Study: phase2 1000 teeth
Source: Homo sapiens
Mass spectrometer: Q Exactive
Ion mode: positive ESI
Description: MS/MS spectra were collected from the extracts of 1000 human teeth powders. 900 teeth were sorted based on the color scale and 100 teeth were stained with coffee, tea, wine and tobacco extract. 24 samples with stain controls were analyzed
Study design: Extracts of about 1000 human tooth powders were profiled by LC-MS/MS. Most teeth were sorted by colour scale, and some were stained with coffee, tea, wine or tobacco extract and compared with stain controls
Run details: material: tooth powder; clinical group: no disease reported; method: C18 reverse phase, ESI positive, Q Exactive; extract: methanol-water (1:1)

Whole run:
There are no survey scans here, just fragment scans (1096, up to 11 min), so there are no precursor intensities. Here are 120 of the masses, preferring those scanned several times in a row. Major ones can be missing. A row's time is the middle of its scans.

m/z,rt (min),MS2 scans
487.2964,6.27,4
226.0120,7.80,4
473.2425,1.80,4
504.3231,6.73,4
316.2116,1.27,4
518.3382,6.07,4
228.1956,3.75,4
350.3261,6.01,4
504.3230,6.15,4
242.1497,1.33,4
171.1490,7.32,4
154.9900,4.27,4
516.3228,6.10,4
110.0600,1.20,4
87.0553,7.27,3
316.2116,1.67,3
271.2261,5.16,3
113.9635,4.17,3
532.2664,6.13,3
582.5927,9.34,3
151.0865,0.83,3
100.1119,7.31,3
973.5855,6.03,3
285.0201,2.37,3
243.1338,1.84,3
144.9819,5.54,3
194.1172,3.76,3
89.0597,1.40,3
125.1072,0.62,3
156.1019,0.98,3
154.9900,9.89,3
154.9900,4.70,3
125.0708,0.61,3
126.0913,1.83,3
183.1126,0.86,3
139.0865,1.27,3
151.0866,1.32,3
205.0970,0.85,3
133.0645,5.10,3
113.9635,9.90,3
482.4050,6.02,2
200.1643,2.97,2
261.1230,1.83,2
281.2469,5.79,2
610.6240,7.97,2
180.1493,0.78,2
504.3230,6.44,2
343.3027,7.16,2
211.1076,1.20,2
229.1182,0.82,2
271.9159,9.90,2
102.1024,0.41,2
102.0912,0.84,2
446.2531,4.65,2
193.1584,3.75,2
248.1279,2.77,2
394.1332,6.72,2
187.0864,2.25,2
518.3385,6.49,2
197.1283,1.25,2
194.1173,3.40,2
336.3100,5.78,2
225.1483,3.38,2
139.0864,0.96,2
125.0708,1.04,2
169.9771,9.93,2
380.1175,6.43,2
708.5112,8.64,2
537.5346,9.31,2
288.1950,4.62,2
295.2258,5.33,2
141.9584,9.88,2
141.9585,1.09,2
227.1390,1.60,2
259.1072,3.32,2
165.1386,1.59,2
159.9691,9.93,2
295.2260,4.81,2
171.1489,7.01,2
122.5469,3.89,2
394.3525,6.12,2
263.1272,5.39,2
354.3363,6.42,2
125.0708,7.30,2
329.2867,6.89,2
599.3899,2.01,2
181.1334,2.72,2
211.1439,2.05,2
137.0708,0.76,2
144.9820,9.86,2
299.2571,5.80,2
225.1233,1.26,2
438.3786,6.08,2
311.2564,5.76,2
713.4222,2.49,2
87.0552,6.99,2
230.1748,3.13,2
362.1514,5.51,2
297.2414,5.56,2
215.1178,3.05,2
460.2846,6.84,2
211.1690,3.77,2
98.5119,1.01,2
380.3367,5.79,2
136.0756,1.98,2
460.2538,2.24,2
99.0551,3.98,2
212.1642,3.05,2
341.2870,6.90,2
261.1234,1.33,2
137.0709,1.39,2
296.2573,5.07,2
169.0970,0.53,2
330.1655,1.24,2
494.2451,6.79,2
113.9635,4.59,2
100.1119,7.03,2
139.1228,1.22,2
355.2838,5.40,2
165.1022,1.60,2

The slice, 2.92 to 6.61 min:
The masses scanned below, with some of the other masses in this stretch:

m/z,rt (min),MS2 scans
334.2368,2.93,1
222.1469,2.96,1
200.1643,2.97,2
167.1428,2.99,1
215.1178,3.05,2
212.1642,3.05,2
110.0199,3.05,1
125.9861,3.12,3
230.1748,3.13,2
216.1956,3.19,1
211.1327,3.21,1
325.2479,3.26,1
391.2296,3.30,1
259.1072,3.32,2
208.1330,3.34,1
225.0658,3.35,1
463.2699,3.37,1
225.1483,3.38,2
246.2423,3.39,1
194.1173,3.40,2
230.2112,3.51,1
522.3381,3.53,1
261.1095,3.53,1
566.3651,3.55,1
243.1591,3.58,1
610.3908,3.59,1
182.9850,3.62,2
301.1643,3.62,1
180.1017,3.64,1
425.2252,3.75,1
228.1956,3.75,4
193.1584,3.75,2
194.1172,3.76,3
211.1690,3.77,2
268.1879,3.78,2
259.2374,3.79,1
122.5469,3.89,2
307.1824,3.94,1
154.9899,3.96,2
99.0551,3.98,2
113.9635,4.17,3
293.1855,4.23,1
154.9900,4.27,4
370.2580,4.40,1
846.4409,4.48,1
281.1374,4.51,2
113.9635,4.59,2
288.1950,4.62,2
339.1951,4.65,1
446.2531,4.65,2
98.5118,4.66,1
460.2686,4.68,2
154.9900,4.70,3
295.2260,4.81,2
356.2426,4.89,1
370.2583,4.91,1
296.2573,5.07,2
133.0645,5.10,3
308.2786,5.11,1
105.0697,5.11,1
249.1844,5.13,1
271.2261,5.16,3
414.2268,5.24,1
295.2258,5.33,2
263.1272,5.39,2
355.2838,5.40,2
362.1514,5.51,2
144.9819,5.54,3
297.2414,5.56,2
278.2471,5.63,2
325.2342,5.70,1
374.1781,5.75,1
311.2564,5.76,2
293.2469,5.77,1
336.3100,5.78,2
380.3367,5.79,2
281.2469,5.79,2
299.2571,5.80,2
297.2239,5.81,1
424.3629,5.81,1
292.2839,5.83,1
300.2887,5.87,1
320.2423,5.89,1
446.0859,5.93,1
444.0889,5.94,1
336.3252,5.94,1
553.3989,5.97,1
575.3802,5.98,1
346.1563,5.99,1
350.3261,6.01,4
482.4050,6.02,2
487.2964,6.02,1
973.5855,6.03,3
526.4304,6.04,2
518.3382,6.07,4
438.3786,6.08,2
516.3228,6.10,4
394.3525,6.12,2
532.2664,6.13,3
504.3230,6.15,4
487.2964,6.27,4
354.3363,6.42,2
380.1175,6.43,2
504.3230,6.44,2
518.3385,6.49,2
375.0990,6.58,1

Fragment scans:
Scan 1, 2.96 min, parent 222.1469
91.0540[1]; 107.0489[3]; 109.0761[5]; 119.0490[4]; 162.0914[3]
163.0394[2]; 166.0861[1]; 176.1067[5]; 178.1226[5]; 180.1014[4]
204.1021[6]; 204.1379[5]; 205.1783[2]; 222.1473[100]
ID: Best ion formula, uncertain: C11H21NNaO2+. Another ion of the same compound would help confirm this.

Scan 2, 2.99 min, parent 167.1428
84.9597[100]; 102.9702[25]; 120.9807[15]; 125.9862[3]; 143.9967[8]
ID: Ion formula C11H19O+; adduct and structure open. A better scan would help confirm this. Some main peaks are unassigned, so the spectrum may be mixed.

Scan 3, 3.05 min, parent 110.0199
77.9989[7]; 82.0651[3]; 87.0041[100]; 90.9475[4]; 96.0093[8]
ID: Reads as inorganic or metal-containing ion. A better scan would help confirm this. Confidence 0.90.

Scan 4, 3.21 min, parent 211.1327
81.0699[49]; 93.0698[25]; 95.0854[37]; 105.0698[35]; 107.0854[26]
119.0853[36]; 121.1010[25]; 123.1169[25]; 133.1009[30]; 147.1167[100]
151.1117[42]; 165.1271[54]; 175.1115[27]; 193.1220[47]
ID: Losses from the precursor: H2O to 193.1220, CH2O2 to 165.1271, C2H4O2 to 151.1117, CH2O2 + H2O to 147.1167. Low-mass fragments fit 165.1271 C11H17O+, 151.1117 C10H15O+, 147.1167 C11H15+, 133.1009 C10H13+, 123.1169 C9H15+, 121.1010 C9H13+, 119.0853 C9H11+, 107.0854 C8H11+, 105.0698 C8H9+, 95.0854 C7H11+, 93.0698 C7H9+, 81.0699 C6H9+.

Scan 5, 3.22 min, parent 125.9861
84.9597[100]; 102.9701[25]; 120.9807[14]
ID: Likely calcium adduct ion: CaC3H4NO2+. Confidence 0.65.

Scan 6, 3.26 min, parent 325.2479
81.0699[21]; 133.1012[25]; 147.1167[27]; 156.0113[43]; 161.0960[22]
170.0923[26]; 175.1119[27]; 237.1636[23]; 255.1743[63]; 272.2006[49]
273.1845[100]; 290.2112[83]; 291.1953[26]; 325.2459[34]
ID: Best ion formula, uncertain: C18H33N2O3+. Another ion of the same compound would help confirm this. Confidence 0.55.
Assigned peaks: 81.0699 = C6H9+; 133.1012 = C10H13+ (C8H20N2O3 lost); 147.1167 = C11H15+ (C7H18N2O3 lost); 161.0960 = C11H13O+; 175.1119 = C12H15O+; 272.2006 = C18H26NO+ (2 H2O + NH3 lost); 290.2112 = C18H28NO2+ (H2O + NH3 lost); 325.2459 = C18H33N2O3+ precursor

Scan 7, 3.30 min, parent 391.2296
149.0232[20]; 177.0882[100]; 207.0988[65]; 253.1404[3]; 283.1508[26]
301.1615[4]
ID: [M+H]+ of C15H30N6O6, probably Hexa(methoxymethyl)melamine, COCN(COC)c1nc(N(COC)COC)nc(N(COC)COC)n1. Confidence 0.79.
Structure candidates for C15H30N6O6 [M+H]+, most likely first: 0.79 Hexa(methoxymethyl)melamine, COCN(COC)c1nc(N(COC)COC)nc(N(COC)COC)n1; 0.21 other
Assigned peaks: 149.0232 = C8H5O3+; 177.0882 = C7H9N6+; 207.0988 = C8H11N6O+; 301.1615 = C11H21N6O4+ (C4H10O2 lost)

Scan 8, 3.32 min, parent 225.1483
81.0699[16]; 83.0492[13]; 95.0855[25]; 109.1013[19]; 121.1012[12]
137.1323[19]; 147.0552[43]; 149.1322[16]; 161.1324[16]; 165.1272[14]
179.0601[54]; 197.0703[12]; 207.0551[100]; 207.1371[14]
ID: C13H21O3+; most likely C13H20O3 as [M+H]+. No structure assigned.

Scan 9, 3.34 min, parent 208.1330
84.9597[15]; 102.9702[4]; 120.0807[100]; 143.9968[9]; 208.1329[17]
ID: Best ion formula, uncertain: C12H18NO2+. Confidence 0.81.
Assigned peaks: 120.0807 = C8H10N+ (C4H8O2 lost); 208.1329 = C12H18NO2+ precursor

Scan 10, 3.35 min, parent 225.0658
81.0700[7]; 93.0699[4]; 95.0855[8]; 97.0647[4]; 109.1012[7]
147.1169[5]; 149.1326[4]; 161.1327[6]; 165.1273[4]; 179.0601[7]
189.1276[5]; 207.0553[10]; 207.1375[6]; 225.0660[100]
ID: Tentatively phenazine-1-carboxylic acid, O=C(O)c1cccc2nc3ccccc3nc12 (C13H8N2O2, [M+H]+).

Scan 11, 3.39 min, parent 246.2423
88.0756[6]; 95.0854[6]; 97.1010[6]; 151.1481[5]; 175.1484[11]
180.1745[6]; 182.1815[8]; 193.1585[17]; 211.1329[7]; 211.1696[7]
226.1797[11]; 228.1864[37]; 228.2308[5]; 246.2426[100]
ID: C14H32NO2+; most likely C14H28O2 as [M+NH4]+. No structure assigned.

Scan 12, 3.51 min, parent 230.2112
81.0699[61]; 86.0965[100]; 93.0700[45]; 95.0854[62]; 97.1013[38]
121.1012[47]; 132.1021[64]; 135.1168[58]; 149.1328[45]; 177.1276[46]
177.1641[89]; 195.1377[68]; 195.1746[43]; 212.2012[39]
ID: C13H28NO2+; most likely C13H27NO2 as [M+H]+. No structure assigned. Confidence 0.77.
Assigned peaks: 81.0699 = C6H9+; 86.0965 = C5H12N+ (C8H16O2 lost); 93.0700 = C7H9+; 95.0854 = C7H11+; 97.1013 = C7H13+ (C6H15NO2 lost); 121.1012 = C9H13+; 132.1021 = C6H14NO2+ (C7H14 lost); 135.1168 = C10H15+; 149.1328 = C11H17+; 177.1641 = C13H21+ (2 H2O + NH3 lost); 195.1746 = C13H23O+ (H2O + NH3 lost); 212.2012 = C13H26NO+ (H2O lost)

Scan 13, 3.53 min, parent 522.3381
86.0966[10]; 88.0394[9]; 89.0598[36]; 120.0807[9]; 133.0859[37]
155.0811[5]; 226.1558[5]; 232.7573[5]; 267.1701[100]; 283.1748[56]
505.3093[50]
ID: Low-mass fragments fit 133.0859 C6H13O3+, 120.0807 C8H10N+, 89.0598 C4H9O2+, 88.0394 C3H6NO2+, 86.0966 C5H12N+.

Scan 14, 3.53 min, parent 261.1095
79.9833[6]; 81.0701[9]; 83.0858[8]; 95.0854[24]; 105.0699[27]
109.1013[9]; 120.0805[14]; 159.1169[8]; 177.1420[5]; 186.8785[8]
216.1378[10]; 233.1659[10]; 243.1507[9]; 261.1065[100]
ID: Low-mass fragments fit 159.1169 C12H15+, 120.0805 C8H10N+, 109.1013 C8H13+, 105.0699 C8H9+, 95.0854 C7H11+, 83.0858 C6H11+, 81.0701 C6H9+.

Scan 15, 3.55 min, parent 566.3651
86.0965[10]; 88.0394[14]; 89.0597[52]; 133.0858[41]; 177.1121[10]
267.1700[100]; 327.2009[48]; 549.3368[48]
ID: Low-mass fragments fit 133.0858 C6H13O3+, 89.0597 C4H9O2+, 88.0394 C3H6NO2+, 86.0965 C5H12N+. Formula candidates: C26H52N3O10+, score 0.23.

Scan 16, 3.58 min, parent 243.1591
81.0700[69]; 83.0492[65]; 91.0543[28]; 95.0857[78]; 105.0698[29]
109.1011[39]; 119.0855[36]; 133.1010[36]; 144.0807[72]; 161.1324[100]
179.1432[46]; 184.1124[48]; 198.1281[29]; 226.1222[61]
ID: Losses from the precursor: CH2O2 + H2O to 179.1432. Low-mass fragments fit 144.0807 C10H10N+, 109.1011 C8H13+, 95.0857 C7H11+, 83.0492 C5H7O+, 81.0700 C6H9+.

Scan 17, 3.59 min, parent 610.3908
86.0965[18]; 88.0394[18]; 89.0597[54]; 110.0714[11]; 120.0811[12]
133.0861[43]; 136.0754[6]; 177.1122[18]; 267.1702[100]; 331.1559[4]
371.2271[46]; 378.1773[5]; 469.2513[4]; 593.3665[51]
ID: Best ion formula, uncertain: C26H58NO14+. What was isolated is the M+2 isotope of that ion. Confidence 0.62.

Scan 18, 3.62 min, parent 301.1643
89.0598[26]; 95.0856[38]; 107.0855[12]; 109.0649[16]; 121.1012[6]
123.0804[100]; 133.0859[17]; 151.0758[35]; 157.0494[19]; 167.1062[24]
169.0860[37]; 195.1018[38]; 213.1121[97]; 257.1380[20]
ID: Formula candidates: C15H25O6+, score 0.85. The first would be C15H24O6 as [M+H]+. Assuming C15H25O6+: peaks explained: 257.1380 C13H21O5+, 213.1121 C11H17O4+, 195.1018 C11H15O3+, 169.0860 C9H13O3+, 167.1062 C10H15O2+, 157.0494 C7H9O4+, 151.0758 C9H11O2+, 133.0859 C6H13O3+, 123.0804 C8H11O+, 121.1012 C9H13+, 109.0649 C7H9O+, 107.0855 C8H11+, 95.0856 C7H11+, 89.0598 C4H9O2+.

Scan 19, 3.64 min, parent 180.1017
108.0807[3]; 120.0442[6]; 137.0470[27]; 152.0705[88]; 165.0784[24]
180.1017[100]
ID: Tentatively ethyl 4-(methylamino)benzoate, CCOC(=O)c1ccc(NC)cc1 (C10H13NO2, [M+H]+). Confidence 0.54.
Structure candidates for C10H13NO2 [M+H]+, most likely first: 0.54 ethyl 4-(methylamino)benzoate, CCOC(=O)c1ccc(NC)cc1; 0.46 other
Assigned peaks: 120.0442 = C7H6NO+ (C3H8O lost); 137.0470 = C7H7NO2+•; 152.0705 = C8H10NO2+ (C2H4 lost); 165.0784 = C9H11NO2+•; 180.1017 = C10H14NO2+ precursor

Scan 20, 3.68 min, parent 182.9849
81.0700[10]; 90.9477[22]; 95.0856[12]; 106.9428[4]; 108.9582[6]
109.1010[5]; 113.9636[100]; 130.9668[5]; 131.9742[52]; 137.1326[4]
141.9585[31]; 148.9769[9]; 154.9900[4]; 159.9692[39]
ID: Reads as inorganic or metal-containing ion. Confidence 0.80.

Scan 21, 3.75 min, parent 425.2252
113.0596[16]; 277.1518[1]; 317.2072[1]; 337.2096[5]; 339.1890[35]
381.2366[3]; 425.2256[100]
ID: C19H34N2NaO7+; most likely C19H34N2O7 as [M+Na]+. No structure assigned. Confidence 0.88. Class: Carboxylic acids and derivatives.
Structure candidates for C19H34N2O7 [M+Na]+, most likely first: 0.11 C=C(C)C(=O)OCCOC(=O)NCC(C)(C)CC(C)CCNC(=O)OCCO; 0.09 C=C(C)C(=O)OCCOC(=O)NCCC(C)CC(C)(C)CNC(=O)OCCO; 0.07 C=C(C)C(=O)OCCOC(=O)NCC(C)CC(C)(C)CCNC(=O)OCCO (in silico); 0.06 C=C(C)C(=O)OCCOC(=O)NCCC(C)(C)CC(C)CNC(=O)OCCO (in silico); 0.67 other
Assigned peaks: 113.0596 = C6H9O2+; 337.2096 = C16H30N2NaO4+ (C3H4O3 lost); 339.1890 = C15H28N2NaO5+ (C4H6O2 lost); 381.2366 = C18H34N2NaO5+ (CO2 lost); 425.2256 = C19H34N2NaO7+ precursor

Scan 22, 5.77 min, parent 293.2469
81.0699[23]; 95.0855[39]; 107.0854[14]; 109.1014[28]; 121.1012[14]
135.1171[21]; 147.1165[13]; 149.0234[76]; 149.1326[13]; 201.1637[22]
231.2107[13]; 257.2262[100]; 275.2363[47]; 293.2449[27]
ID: C19H33O2+; most likely C19H32O2 as [M+H]+. No structure assigned. Confidence 0.87.
Assigned peaks: 81.0699 = C6H9+; 95.0855 = C7H11+ (C12H22O2 lost); 107.0854 = C8H11+ (C11H22O2 lost); 109.1014 = C8H13+ (C11H20O2 lost); 121.1012 = C9H13+ (C10H20O2 lost); 135.1171 = C10H15+ (C9H18O2 lost); 147.1165 = C11H15+ (C8H18O2 lost); 149.1326 = C11H17+ (C8H16O2 lost); 231.2107 = C17H27+ (C2H6O2 lost); 257.2262 = C19H29+ (2 H2O lost); 275.2363 = C19H31O+ (H2O lost); 293.2449 = C19H33O2+ precursor

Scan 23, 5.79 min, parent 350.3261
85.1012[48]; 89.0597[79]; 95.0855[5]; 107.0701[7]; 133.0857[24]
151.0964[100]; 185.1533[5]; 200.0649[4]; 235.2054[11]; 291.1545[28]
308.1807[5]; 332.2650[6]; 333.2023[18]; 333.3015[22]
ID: Tentatively 2-[2-(2-tridecoxyethoxy)ethoxy]ethanol, CCCCCCCCCCCCCOCCOCCOCCO or a related isomer (C19H40O4, [M+NH4]+). Confidence 0.54.
Assigned peaks: 85.1012 = C6H13+; 95.0855 = C7H11+; 107.0701 = C4H11O3+; 151.0964 = C6H15O4+ (C13H29N lost); 185.1533 = C11H21O2+

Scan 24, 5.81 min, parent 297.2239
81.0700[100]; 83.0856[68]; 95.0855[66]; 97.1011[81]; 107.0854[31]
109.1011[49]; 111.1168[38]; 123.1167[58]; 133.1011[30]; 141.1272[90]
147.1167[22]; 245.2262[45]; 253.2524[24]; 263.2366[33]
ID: Losses from the precursor: H2S to 263.2366. Low-mass fragments fit 141.1272 C9H17O+, 123.1167 C9H15+, 111.1168 C8H15+, 109.1011 C8H13+, 107.0854 C8H11+, 97.1011 C7H13+, 95.0855 C7H11+, 83.0856 C6H11+, 81.0700 C6H9+. Formula candidates: C18H33OS+, score 0.38.

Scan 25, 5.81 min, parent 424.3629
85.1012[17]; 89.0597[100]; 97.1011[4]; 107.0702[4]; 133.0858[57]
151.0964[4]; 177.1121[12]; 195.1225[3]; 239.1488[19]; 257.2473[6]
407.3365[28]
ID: [M+NH4]+ of C22H46O6; probably Laureth-5, CCCCCCCCCCCCOCCOCCOCCOCCOCCO or a near isomer. Confidence 0.82.
Assigned peaks: 85.1012 = C6H13+; 239.1488 = C10H23O6+ (C12H27N lost); 407.3365 = C22H47O6+ (NH3 lost)

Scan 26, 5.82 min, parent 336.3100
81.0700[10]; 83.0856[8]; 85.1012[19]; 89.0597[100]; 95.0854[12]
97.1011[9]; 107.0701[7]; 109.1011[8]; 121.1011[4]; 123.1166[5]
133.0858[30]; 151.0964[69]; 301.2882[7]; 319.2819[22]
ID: [M+NH4]+ of C18H38O4; probably Triethylene Glycol Monododecyl Ether, CCCCCCCCCCCCOCCOCCOCCO or a near isomer. Confidence 0.70.
Assigned peaks: 81.0700 = C6H9+; 83.0856 = C6H11+; 85.1012 = C6H13+; 95.0854 = C7H11+; 97.1011 = C7H13+; 107.0701 = C4H11O3+; 109.1011 = C8H13+; 121.1011 = C9H13+; 123.1166 = C9H15+; 151.0964 = C6H15O4+ (C12H27N lost)

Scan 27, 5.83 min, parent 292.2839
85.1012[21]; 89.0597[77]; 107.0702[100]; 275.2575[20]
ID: Tentatively 2-(2-dodecoxyethoxy)ethanol, CCCCCCCCCCCCOCCOCCO or a related isomer (C16H34O3, [M+NH4]+). Confidence 0.54. Class: Organooxygen compounds.
Assigned peaks: 85.1012 = C6H13+; 107.0702 = C4H11O3+ (C12H27N lost); 275.2575 = C16H35O3+ (NH3 lost)

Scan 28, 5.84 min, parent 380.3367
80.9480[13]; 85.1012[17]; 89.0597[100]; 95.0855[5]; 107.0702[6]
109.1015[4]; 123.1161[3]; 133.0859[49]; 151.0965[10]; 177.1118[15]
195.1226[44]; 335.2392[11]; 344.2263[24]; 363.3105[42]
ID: [M+NH4]+ of C20H42O5; probably 3,6,9,12-Tetraoxatetracosan-1-ol, CCCCCCCCCCCCOCCOCCOCCOCCO or a near isomer. Confidence 0.81. Class: Organooxygen compounds.
Assigned peaks: 85.1012 = C6H13+; 95.0855 = C7H11+; 107.0702 = C4H11O3+; 151.0965 = C6H15O4+; 195.1226 = C8H19O5+ (C12H27N lost); 363.3105 = C20H43O5+ (NH3 lost)

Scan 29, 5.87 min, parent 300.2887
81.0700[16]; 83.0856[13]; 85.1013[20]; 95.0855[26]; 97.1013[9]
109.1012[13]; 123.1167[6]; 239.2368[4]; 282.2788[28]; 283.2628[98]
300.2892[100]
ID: [M+H]+ of C18H37NO2; probably Palmitoylethanolamide, CCCCCCCCCCCCCCCC(=O)NCCO or a near isomer. Confidence 0.76.
Assigned peaks: 81.0700 = C6H9+; 83.0856 = C6H11+; 85.1013 = C6H13+; 95.0855 = C7H11+; 97.1013 = C7H13+; 109.1012 = C8H13+; 123.1167 = C9H15+; 239.2368 = C16H31O+ (C2H7NO lost); 282.2788 = C18H36NO+ (H2O lost); 283.2628 = C18H35O2+ (NH3 lost); 300.2892 = C18H38NO2+ precursor

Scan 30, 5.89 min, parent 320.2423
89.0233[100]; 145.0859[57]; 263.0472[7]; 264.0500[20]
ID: C16H34NO5+; most likely C16H30O5 as [M+NH4]+. No structure assigned. Confidence 0.80.
Assigned peaks: 89.0233 = C3H5O3+; 145.0859 = C7H13O3+ (C9H21NO2 lost)

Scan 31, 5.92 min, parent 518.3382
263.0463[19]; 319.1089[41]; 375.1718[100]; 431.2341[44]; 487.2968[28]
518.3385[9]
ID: Losses from the precursor: CH5N to 487.2968. Formula candidates: C30H49NO4P+, score 0.40.

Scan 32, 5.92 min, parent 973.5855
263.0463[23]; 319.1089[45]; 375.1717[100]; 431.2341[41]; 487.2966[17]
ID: Best ion formula, uncertain: C58H87O8P2+. Confidence 0.83.
Assigned peaks: 263.0463 = C13H12O4P+; 319.1089 = C17H20O4P+; 375.1717 = C21H28O4P+; 431.2341 = C25H36O4P+; 487.2966 = C29H44O4P+

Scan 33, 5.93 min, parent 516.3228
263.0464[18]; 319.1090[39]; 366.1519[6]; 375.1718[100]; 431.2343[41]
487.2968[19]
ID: Best ion formula, uncertain: C32H42N3O3+. A better scan would help confirm this.

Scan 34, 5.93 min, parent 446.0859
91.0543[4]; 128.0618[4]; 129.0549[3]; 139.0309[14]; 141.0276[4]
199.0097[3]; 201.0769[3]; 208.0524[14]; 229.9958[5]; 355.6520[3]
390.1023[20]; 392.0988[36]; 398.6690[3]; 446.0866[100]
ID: Low-mass fragments fit 129.0549 C6H9O3+, 91.0543 C7H7+.

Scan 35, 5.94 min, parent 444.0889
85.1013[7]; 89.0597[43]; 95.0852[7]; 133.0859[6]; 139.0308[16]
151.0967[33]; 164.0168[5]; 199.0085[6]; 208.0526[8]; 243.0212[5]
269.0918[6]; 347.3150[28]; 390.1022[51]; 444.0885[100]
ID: Low-mass fragments fit 133.0859 C6H13O3+, 95.0852 C7H11+, 89.0597 C4H9O2+, 85.1013 C6H13+.

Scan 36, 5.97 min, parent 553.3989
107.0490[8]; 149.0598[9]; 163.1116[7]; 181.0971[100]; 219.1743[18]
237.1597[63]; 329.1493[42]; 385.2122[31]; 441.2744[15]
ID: C34H52N2O4, seen as [M+H]+. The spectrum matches Antioxidant 1024, C(C)(C)(C)c1cc(CCC(=O)NNC(=O)CCc2cc(C(C)(C)C)c(O)c(C(C)(C)C)c2)cc(C(C)(C)C)c1O (MSI level 2).
Assigned peaks: 149.0598 = C9H9O2+; 163.1116 = C11H15O+; 181.0971 = C9H13N2O2+; 219.1743 = C15H23O+ (piece *Cc1cc(C(C)(C)C)c(O)c(C(C)(C)C)c1); 237.1597 = C13H21N2O2+; 329.1493 = C18H21N2O4+; 385.2122 = C22H29N2O4+ (C12H24 lost); 441.2744 = C26H37N2O4+ (C8H16 lost)

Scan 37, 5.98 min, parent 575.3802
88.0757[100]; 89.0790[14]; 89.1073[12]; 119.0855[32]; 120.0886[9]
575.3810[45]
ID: Comes out with scan 36, and together they fit one molecule, C34H52N2O4, as [M+H]+ there and [M+Na]+ here. [M+Na]+ of C34H52N2O4, probably Antioxidant 1024, CC(C)(C)c1cc(CCC(=O)NNC(=O)CCc2cc(C(C)(C)C)c(O)c(C(C)(C)C)c2)cc(C(C)(C)C)c1O. Confidence 0.87. Class: Benzene and substituted derivatives. Another ion of the same compound would help confirm this.
Assigned peaks: 88.0757 = C4H10NO+; 89.1073 = C4H13N2+; 119.0855 = C9H11+; 575.3810 = C34H52N2NaO4+ precursor

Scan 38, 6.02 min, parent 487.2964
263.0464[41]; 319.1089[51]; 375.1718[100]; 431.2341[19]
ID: Tentatively CC(C)(C)c1cc2c(c(C(C)(C)C)c1)OP(=O)(O)Oc1c(cc(C(C)(C)C)cc1C(C)(C)C)C2 (C29H43O4P, [M+H]+). Confidence 0.54. Class: Organic phosphoric acids and derivatives.
Structure candidates for C29H43O4P [M+H]+, most likely first: 0.54 CC(C)(C)c1cc2c(c(C(C)(C)C)c1)OP(=O)(O)Oc1c(cc(C(C)(C)C)cc1C(C)(C)C)C2; 0.04 CC(C)(C)c1ccc2c(C(C)(C)C)c1Cc1c(C(C)(C)C)ccc(c1C(C)(C)C)OP(=O)(O)O2; 0.04 COP1(=O)Oc2c(cc(C(C)(C)C)cc2C(C)(C)C)-c2cc(C(C)(C)C)cc(C(C)(C)C)c2O1; 0.04 CC(C)(C)c1cc2c(c(C(C)(C)C)c1)Cc1c(cc(C(C)(C)C)cc1C(C)(C)C)OP(=O)(O)O2; 0.34 other
Assigned peaks: 263.0464 = C13H12O4P+; 319.1089 = C17H20O4P+ (C12H24 lost); 375.1718 = C21H28O4P+ (C8H16 lost); 431.2341 = C25H36O4P+ (C4H8 lost)

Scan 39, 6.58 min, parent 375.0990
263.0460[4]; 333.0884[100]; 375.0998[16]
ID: Losses from the precursor: C2H2O to 333.0884. Formula candidates: C20H20ClO5+, score 0.09.

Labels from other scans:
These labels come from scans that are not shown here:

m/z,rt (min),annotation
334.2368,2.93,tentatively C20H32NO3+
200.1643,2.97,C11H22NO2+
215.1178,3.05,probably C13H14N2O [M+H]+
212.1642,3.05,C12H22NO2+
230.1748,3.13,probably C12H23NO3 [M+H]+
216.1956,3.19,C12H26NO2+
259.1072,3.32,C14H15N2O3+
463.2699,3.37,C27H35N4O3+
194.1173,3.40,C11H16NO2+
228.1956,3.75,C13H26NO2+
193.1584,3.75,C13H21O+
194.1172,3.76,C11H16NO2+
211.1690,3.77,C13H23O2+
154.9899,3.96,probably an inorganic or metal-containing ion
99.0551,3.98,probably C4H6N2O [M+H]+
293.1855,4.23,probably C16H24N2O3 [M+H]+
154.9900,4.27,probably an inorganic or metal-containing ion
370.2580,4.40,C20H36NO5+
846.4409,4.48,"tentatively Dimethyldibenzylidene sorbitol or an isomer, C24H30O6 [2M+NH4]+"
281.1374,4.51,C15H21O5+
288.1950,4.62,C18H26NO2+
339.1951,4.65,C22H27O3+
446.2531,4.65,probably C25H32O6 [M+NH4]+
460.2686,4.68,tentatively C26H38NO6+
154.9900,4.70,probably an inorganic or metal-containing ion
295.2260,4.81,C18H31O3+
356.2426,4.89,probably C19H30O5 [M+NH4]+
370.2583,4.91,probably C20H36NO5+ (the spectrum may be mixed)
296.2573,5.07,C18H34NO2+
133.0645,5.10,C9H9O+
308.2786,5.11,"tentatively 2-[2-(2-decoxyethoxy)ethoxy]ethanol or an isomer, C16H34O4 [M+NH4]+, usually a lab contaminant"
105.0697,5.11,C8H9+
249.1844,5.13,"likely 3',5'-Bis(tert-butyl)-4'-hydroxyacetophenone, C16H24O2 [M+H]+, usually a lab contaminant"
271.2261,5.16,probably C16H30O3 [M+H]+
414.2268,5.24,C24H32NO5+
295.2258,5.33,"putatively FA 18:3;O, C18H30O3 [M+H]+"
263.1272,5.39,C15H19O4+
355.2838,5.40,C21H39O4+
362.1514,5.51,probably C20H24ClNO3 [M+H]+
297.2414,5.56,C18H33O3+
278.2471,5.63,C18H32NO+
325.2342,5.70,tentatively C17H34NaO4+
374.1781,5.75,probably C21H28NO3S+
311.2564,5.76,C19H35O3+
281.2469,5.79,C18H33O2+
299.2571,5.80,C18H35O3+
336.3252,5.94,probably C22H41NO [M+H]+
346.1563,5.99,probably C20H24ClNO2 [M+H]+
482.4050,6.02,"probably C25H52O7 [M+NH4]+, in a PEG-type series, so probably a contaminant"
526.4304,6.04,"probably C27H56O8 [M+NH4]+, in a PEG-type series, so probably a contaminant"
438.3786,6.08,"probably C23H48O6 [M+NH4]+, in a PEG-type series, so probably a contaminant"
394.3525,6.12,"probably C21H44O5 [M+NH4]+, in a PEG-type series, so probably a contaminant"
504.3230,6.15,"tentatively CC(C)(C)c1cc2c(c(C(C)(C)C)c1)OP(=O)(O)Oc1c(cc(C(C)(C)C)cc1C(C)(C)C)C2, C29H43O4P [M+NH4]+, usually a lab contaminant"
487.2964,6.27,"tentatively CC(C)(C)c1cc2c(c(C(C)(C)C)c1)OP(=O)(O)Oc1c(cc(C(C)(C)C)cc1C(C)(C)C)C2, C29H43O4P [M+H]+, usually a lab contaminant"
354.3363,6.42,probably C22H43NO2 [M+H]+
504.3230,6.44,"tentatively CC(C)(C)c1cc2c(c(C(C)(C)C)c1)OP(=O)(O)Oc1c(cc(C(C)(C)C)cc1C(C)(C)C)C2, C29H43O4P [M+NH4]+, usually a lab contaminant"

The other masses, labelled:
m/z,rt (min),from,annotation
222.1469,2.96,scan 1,tentatively C11H21NNaO2+
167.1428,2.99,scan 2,probably C11H19O+ (the spectrum may be mixed)
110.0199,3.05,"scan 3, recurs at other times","probably an inorganic or metal-containing ion (perhaps background, or a peak's tail)"
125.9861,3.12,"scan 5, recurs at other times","probably a calcium adduct ion (perhaps background, or a peak's tail)"
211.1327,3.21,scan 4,unknown
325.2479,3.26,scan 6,tentatively C18H33N2O3+
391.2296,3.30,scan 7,"likely Hexa(methoxymethyl)melamine, C15H30N6O6 [M+H]+, usually a lab contaminant"
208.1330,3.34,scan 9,tentatively C12H18NO2+
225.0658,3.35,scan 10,"tentatively phenazine-1-carboxylic acid, C13H8N2O2 [M+H]+"
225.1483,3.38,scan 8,probably C13H20O3 [M+H]+
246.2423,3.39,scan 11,probably C14H28O2 [M+NH4]+
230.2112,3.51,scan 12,probably C13H27NO2 [M+H]+
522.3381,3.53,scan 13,unknown
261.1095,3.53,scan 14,unknown
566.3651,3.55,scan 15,unknown
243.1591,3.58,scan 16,unknown
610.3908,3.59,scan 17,perhaps an isotope peak of C26H58NO14+
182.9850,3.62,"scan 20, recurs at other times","probably an inorganic or metal-containing ion (perhaps background, or a peak's tail)"
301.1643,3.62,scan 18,unknown
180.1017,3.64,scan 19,"tentatively ethyl 4-(methylamino)benzoate, C10H13NO2 [M+H]+"
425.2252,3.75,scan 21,probably C19H34N2O7 [M+Na]+
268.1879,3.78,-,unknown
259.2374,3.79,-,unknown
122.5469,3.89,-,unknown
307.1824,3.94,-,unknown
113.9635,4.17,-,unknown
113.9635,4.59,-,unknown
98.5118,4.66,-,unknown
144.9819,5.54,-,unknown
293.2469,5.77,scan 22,probably C19H32O2 [M+H]+
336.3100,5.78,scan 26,"likely Triethylene Glycol Monododecyl Ether or an isomer, C18H38O4 [M+NH4]+, usually a lab contaminant"
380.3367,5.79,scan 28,"likely 3,6,9,12-Tetraoxatetracosan-1-ol or an isomer, C20H42O5 [M+NH4]+, usually a lab contaminant"
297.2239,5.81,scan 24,unknown
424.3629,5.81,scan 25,"likely Laureth-5 or an isomer, C22H46O6 [M+NH4]+, usually a lab contaminant"
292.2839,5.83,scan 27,"tentatively 2-(2-dodecoxyethoxy)ethanol or an isomer, C16H34O3 [M+NH4]+, usually a lab contaminant"
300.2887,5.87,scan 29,"likely Palmitoylethanolamide or an isomer, C18H37NO2 [M+H]+"
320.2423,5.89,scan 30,probably C16H30O5 [M+NH4]+
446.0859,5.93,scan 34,unknown
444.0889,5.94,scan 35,unknown
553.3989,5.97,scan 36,"putatively Antioxidant 1024, C34H52N2O4 [M+H]+, usually a lab contaminant"
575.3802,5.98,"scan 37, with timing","probably [M+Na]+ of the molecule that gives 553.3989 (putatively Antioxidant 1024), usually a lab contaminant"
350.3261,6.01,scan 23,"tentatively 2-[2-(2-tridecoxyethoxy)ethoxy]ethanol or an isomer, C19H40O4 [M+NH4]+, usually a lab contaminant"
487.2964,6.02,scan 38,"tentatively CC(C)(C)c1cc2c(c(C(C)(C)C)c1)OP(=O)(O)Oc1c(cc(C(C)(C)C)cc1C(C)(C)C)C2, C29H43O4P [M+H]+, usually a lab contaminant"
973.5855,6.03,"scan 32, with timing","probably [2M+H]+ of the molecule that gives 487.2964 (C29H43O4P), usually a lab contaminant"
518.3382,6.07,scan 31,unknown
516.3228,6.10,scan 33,tentatively C32H42N3O3+
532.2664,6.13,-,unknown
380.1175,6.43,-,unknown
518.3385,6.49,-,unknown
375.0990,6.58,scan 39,unknown

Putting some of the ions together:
- At 5.97 min, 2 masses probably come from one molecule, putatively Antioxidant 1024 (C34H52N2O4), usually a lab contaminant: 553.3989 [M+H]+ and 575.3802 [M+Na]+.
- At 6.02 min, 2 masses probably come from one molecule, tentatively CC(C)(C)c1cc2c(c(C(C)(C)C)c1)OP(=O)(O)Oc1c(cc(C(C)(C)C)cc1C(C)(C)C)C2 (C29H43O4P), usually a lab contaminant: 487.2964 [M+H]+ and 973.5855 [2M+H]+.